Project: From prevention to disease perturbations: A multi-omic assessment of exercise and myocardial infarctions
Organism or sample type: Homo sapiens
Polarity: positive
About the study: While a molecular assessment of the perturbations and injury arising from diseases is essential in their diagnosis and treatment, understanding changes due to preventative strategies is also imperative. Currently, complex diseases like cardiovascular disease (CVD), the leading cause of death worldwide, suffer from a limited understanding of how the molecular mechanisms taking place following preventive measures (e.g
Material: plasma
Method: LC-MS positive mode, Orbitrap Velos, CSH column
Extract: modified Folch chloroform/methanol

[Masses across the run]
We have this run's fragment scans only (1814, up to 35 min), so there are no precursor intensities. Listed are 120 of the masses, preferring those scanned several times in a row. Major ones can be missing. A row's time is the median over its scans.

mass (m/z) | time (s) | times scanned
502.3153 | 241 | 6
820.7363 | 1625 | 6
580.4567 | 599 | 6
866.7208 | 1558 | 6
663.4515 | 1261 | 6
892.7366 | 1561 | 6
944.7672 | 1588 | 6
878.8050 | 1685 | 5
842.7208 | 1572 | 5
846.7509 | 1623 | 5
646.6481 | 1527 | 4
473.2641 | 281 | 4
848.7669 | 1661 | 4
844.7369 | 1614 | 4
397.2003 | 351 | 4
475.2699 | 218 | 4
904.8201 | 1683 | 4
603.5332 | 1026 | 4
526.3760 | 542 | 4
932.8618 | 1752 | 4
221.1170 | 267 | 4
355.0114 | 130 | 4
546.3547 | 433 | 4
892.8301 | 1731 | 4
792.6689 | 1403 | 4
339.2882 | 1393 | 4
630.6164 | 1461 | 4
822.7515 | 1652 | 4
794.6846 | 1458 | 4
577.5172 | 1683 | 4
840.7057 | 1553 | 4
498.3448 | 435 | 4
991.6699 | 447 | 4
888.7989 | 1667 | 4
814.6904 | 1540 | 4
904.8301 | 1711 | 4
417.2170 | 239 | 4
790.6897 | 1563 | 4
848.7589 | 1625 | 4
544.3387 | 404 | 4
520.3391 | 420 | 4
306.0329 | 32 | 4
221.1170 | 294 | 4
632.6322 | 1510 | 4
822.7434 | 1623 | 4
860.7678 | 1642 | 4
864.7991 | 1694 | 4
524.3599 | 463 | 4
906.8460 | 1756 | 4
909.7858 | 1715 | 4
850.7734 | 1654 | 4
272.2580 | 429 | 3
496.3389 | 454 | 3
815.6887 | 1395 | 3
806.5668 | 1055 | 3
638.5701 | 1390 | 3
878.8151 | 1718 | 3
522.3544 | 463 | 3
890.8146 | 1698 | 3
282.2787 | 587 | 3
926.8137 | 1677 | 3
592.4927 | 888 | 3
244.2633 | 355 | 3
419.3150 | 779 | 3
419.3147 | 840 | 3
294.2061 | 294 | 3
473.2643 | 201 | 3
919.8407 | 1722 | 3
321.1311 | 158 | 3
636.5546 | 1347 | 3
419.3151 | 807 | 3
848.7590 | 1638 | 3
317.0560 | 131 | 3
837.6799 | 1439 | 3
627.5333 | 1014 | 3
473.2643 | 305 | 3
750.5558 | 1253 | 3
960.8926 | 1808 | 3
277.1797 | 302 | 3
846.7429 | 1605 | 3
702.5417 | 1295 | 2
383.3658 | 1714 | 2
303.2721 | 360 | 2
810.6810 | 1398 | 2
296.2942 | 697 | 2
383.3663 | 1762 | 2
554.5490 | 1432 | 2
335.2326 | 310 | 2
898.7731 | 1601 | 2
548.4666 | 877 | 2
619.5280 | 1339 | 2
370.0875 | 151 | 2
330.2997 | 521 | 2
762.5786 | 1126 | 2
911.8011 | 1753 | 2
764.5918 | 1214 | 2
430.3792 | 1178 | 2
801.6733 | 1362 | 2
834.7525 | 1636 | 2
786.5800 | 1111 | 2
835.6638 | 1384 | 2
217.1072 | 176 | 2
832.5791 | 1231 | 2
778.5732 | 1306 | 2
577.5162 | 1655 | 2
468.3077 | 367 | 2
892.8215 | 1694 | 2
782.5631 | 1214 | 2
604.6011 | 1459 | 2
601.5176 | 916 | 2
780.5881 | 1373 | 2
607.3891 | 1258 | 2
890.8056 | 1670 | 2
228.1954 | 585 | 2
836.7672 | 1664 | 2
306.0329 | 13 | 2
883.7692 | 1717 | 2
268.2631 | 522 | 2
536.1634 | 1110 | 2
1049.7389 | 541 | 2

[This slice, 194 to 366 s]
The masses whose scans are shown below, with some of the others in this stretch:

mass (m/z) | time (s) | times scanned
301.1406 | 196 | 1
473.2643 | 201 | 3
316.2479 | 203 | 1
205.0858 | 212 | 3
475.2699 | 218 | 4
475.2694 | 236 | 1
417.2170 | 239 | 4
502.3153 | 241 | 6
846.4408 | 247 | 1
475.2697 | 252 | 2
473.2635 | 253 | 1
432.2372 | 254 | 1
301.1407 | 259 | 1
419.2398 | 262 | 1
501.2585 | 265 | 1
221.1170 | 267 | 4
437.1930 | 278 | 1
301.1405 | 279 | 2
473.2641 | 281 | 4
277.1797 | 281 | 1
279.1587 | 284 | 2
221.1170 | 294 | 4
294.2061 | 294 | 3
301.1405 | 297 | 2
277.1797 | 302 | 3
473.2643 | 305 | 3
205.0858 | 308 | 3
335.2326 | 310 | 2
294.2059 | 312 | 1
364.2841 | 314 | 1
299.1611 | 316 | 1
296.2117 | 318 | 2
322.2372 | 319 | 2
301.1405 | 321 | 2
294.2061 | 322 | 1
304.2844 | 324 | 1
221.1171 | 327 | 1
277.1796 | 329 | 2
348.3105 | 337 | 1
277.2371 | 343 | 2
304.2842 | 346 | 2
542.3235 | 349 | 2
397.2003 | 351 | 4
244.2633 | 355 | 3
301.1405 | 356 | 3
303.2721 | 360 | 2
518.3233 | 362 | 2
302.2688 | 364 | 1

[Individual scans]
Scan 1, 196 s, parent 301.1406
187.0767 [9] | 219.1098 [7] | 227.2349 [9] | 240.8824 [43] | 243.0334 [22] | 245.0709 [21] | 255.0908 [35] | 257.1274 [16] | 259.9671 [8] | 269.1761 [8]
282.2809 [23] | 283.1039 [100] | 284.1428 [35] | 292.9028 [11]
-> Composition C16H22NaO4+; not identified further. This ion alone may not settle the call.

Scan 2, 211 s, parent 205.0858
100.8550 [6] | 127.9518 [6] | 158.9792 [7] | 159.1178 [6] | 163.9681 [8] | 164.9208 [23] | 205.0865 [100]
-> Best ion formula, uncertain: C12H13O3+. This scan alone may not settle the call.

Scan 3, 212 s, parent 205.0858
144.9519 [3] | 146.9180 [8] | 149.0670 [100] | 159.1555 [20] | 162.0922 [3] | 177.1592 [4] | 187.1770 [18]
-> Best ion formula, uncertain: C12H13O3+. This scan alone may not settle the call. Some main peaks are unassigned, so the spectrum may be mixed.

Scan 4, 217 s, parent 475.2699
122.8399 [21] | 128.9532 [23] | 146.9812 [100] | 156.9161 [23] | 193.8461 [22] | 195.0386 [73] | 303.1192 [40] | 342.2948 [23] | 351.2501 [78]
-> Best ion formula, uncertain: C28H35N4O3+. This scan alone may not settle the call.

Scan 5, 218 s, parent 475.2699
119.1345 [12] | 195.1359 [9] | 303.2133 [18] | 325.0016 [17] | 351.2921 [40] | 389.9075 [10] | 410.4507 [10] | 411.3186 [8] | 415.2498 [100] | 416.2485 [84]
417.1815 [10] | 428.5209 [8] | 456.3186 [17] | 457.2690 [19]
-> Neutral losses: C2H4O2 to 415.2498. Best ion formula, uncertain: C28H35N4O3+. This scan alone may not settle the call.

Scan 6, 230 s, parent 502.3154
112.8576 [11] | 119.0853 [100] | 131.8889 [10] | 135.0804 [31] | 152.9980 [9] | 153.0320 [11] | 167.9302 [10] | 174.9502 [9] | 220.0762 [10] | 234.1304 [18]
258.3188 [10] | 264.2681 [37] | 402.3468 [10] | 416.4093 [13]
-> By mass alone: 135.0804 C9H11O+, 119.0853 C9H11+. Formula: undetermined. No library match.

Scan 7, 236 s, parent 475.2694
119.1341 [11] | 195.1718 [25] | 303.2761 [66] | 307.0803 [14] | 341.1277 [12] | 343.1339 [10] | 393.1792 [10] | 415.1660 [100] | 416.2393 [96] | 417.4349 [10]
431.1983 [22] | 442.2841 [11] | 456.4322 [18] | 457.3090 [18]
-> Best ion formula, uncertain: C28H35N4O3+. This scan alone may not settle the call. Some main peaks are unassigned, so the spectrum may be mixed.

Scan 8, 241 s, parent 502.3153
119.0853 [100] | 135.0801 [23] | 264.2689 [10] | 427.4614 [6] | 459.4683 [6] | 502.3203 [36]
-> Candidate ion formulas, none certain: C29H44NO6+ 0.73. Assuming C29H44NO6+: fragment formulas: 135.0801 C9H11O+, 119.0853 C9H11+. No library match.

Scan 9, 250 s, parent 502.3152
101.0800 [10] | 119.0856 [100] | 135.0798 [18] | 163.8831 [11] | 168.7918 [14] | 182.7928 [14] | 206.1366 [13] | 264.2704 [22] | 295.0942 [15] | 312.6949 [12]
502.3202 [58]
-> By mass alone: 119.0856 C9H11+. Candidate ion formulas, none certain: C29H44NO6+ 0.18. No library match.

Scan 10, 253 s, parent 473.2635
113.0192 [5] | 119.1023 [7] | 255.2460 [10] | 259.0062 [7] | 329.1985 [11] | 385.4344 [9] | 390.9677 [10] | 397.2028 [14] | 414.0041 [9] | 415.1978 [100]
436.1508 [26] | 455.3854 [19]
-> Best ion formula, uncertain: C26H37N2O6+. This scan alone may not settle the call. (p = 0.71)

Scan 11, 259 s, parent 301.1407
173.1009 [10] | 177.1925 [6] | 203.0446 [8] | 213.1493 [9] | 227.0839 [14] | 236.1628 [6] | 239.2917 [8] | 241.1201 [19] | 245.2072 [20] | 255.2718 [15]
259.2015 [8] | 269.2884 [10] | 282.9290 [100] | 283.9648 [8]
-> Neutral losses: C2H4O2 to 241.1201. Best ion formula, uncertain: C16H22NaO4+. This scan alone may not settle the call.

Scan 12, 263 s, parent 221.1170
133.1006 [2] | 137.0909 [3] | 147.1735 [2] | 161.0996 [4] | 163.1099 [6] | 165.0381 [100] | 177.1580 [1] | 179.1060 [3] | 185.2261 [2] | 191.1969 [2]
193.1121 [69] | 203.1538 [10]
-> Composition C13H17O3+; not identified further. This scan alone may not settle the call. Some main peaks are unassigned, so the spectrum may be mixed.

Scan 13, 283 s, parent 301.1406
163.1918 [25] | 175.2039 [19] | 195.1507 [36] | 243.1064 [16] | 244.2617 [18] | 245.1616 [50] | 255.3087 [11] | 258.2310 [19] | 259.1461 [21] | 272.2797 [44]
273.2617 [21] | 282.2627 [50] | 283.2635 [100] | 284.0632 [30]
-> Best ion formula, uncertain: C16H22NaO4+. This ion alone may not settle the call.

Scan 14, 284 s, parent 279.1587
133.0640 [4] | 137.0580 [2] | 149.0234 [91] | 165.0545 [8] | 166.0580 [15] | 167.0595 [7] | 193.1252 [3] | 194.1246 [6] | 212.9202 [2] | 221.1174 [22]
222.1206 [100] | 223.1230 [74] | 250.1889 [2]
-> Ion C16H23O4+, likely [M+H]+ of C16H22O4; structure open.

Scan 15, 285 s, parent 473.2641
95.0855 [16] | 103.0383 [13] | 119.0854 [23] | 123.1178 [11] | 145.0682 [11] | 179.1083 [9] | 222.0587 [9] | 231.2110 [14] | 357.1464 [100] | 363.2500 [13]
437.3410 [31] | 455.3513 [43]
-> By mass alone: 119.0854 C9H11+, 103.0383 C4H7O3+, 95.0855 C7H11+. Formula: undetermined. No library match.

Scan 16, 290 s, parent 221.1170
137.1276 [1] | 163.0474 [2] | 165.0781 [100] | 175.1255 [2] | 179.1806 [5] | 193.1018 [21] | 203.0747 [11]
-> Composition C13H17O3+; not identified further. This scan alone may not settle the call. Some main peaks are unassigned, so the spectrum may be mixed.

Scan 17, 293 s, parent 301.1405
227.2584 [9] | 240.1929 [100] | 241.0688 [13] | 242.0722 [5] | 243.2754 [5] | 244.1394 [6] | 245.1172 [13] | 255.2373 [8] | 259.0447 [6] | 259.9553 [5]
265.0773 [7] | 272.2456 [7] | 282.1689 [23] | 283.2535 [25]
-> Composition C16H22NaO4+; not identified further. This ion alone may not settle the call.

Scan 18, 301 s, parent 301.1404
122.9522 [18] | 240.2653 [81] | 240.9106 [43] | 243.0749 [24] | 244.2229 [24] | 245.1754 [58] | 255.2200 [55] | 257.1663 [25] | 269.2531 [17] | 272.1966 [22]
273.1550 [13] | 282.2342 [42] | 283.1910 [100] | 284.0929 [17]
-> Best ion formula, uncertain: C16H22NaO4+. This ion alone may not settle the call.

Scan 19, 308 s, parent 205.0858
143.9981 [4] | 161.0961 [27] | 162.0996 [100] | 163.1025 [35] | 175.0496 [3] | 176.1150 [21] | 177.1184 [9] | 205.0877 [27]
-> Neutral losses: CO2 to 161.0961. Best ion formula, uncertain: C12H13O3+. This scan alone may not settle the call.

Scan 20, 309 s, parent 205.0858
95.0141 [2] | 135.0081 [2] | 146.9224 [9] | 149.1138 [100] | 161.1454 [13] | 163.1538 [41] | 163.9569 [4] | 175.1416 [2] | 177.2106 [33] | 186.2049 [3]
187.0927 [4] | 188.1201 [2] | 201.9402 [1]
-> Best ion formula, uncertain: C12H13O3+. This scan alone may not settle the call. Some main peaks are unassigned, so the spectrum may be mixed.

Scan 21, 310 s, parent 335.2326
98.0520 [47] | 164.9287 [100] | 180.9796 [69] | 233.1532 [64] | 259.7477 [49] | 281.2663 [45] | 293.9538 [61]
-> Best ion formula, uncertain: C19H31N2O3+. This scan alone may not settle the call.

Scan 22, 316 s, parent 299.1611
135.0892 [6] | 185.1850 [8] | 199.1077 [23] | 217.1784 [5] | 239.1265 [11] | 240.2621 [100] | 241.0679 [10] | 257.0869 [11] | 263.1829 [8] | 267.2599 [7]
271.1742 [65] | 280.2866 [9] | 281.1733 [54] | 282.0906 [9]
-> Composition C17H24NaO3+; not identified further. This ion alone may not settle the call. Some main peaks are unassigned, so the spectrum may be mixed.

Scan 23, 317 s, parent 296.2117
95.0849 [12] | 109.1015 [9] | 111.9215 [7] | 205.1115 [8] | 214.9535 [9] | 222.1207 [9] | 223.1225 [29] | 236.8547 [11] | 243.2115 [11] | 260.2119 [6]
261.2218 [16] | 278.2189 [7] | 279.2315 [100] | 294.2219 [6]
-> By mass alone: 109.1015 C8H13+, 95.0849 C7H11+. Formula: undetermined. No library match.

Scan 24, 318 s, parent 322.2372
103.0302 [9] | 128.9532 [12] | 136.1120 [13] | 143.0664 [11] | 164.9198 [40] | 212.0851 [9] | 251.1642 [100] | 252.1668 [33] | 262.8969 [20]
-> Best ion formula, uncertain: C19H32NO3+. This scan alone may not settle the call.

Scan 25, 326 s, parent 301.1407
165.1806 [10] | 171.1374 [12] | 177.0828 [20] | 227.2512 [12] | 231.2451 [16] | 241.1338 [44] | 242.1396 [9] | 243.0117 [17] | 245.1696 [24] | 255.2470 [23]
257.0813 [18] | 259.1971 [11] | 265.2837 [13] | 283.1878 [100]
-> Best ion formula, uncertain: C16H22NaO4+. This scan alone may not settle the call.

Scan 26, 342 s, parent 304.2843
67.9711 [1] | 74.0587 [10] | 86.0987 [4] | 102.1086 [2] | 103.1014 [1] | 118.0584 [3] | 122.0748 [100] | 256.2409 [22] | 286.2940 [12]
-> Composition C17H38NO3+; not identified further. This scan alone may not settle the call. Some main peaks are unassigned, so the spectrum may be mixed.

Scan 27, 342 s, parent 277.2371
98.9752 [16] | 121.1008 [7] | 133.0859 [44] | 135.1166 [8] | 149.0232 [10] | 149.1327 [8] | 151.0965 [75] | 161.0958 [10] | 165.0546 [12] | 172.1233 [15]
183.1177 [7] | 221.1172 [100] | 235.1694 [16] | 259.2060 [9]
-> Ion C15H33O4+, likely [M+H]+ of C15H32O4; structure open.

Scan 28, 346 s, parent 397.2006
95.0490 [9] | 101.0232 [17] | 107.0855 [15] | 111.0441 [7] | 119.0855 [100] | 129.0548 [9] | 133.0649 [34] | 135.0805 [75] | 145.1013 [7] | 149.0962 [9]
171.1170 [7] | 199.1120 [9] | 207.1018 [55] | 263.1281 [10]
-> Fragment formulas: 207.1018 C12H15O3+, 135.0805 C9H11O+, 119.0855 C9H11+. Best ion formula, uncertain: C24H29O5+. (p = 0.58).
Candidates for C24H30O6 [M+H-H2O]+, with the chance of each: 10% Dimethyldibenzylidene sorbitol, Cc1ccc(C2OC3COC(c4ccc(C)c(C)c4)OC3C(C(O)CO)O2)cc1C | 3% Cc1cc(C)cc(C2OC3COC(c4cc(C)cc(C)c4)OC3C(C(O)CO)O2)c1 | 87% something else

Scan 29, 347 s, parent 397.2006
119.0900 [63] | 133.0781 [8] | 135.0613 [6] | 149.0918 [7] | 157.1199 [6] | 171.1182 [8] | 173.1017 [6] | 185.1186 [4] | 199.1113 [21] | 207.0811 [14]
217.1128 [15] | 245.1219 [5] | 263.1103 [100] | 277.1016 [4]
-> Composition C24H29O5+; not identified further. This scan alone may not settle the call. Some main peaks are unassigned, so the spectrum may be mixed.

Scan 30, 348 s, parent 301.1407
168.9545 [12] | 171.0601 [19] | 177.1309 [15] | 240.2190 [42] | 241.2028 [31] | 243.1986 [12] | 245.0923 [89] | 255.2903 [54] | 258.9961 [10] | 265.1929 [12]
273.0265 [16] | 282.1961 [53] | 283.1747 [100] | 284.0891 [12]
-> Best ion formula, uncertain: C16H22NaO4+. This scan alone may not settle the call.

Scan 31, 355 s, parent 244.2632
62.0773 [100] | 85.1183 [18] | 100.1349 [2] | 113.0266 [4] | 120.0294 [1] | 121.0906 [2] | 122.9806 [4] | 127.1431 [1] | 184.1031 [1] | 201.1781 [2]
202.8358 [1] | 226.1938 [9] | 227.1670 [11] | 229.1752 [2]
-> Best ion formula, uncertain: C15H34NO+. This scan alone may not settle the call. Some main peaks are unassigned, so the spectrum may be mixed.

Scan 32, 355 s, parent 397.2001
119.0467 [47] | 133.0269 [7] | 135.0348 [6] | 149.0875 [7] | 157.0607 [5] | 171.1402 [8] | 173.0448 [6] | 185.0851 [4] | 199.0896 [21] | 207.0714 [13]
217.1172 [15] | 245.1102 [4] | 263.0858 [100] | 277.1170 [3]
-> Composition C24H29O5+; not identified further. This scan alone may not settle the call. Some main peaks are unassigned, so the spectrum may be mixed.

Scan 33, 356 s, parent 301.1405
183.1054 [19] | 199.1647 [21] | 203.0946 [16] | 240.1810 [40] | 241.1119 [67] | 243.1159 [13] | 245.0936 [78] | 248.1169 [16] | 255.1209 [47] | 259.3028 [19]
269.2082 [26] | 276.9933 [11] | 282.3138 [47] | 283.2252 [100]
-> Best ion formula, uncertain: C16H22NaO4+. This scan alone may not settle the call.

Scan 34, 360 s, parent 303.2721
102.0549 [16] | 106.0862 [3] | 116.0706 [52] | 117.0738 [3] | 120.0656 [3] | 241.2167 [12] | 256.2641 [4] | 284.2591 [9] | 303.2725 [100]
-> Composition C17H36NO3+; not identified further. What was isolated is the M+1 isotope of that ion. (p = 0.92)

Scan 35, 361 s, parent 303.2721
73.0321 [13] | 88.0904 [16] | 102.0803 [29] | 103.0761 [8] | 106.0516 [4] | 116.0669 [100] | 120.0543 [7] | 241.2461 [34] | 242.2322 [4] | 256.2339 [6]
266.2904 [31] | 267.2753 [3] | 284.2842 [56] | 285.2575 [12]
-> Best ion formula, uncertain: C17H36NO3+. What was isolated is the M+1 isotope of that ion.

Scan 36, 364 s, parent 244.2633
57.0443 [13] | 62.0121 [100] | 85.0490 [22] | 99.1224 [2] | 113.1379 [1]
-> Best ion formula, uncertain: C15H34NO+. Some main peaks are unassigned, so the spectrum may be mixed.

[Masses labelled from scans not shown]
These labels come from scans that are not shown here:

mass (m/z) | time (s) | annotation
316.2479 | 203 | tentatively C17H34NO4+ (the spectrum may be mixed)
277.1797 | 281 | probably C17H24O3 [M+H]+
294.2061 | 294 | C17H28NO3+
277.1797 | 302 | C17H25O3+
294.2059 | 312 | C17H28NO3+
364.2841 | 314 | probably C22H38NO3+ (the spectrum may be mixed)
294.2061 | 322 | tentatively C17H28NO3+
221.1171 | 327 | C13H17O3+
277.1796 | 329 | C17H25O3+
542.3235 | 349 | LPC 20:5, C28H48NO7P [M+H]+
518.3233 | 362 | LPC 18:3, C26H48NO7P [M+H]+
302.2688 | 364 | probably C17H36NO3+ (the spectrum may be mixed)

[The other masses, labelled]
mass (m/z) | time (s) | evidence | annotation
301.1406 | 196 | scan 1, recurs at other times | probably C16H22NaO4+ (perhaps background, or a peak's tail)
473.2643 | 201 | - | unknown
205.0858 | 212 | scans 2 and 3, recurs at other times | tentatively C12H13O3+ (perhaps background, or a peak's tail)
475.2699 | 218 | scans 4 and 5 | tentatively C28H35N4O3+
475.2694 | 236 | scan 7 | tentatively C28H35N4O3+ (the spectrum may be mixed)
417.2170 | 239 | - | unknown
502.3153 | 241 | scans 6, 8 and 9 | unknown
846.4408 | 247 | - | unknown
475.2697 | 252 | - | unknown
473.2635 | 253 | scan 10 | tentatively C26H37N2O6+
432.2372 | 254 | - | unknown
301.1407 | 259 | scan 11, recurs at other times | tentatively C16H22NaO4+ (perhaps background, or a peak's tail)
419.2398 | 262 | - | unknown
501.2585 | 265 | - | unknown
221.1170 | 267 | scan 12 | probably C13H17O3+ (the spectrum may be mixed)
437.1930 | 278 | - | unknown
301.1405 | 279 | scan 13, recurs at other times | tentatively C16H22NaO4+ (perhaps background, or a peak's tail)
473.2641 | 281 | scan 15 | unknown
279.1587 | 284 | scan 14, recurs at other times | probably C16H22O4 [M+H]+ (perhaps background, or a peak's tail)
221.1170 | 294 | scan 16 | probably C13H17O3+ (the spectrum may be mixed)
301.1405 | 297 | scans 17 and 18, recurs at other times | probably C16H22NaO4+ (perhaps background, or a peak's tail)
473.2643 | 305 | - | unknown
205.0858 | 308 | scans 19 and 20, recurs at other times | tentatively C12H13O3+ (perhaps background, or a peak's tail)
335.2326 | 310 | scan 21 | tentatively C19H31N2O3+
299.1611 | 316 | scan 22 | probably C17H24NaO3+ (the spectrum may be mixed)
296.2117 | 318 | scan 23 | unknown
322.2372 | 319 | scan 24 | tentatively C19H32NO3+
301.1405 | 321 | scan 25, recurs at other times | tentatively C16H22NaO4+ (perhaps background, or a peak's tail)
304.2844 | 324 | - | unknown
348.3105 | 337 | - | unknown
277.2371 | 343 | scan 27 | probably C15H32O4 [M+H]+
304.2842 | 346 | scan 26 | probably C17H38NO3+ (the spectrum may be mixed)
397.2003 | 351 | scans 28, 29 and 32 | tentatively C24H29O5+
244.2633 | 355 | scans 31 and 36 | tentatively C15H34NO+ (the spectrum may be mixed)
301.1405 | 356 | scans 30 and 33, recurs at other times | tentatively C16H22NaO4+ (perhaps background, or a peak's tail)
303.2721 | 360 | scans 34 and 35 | perhaps an isotope peak of C17H36NO3+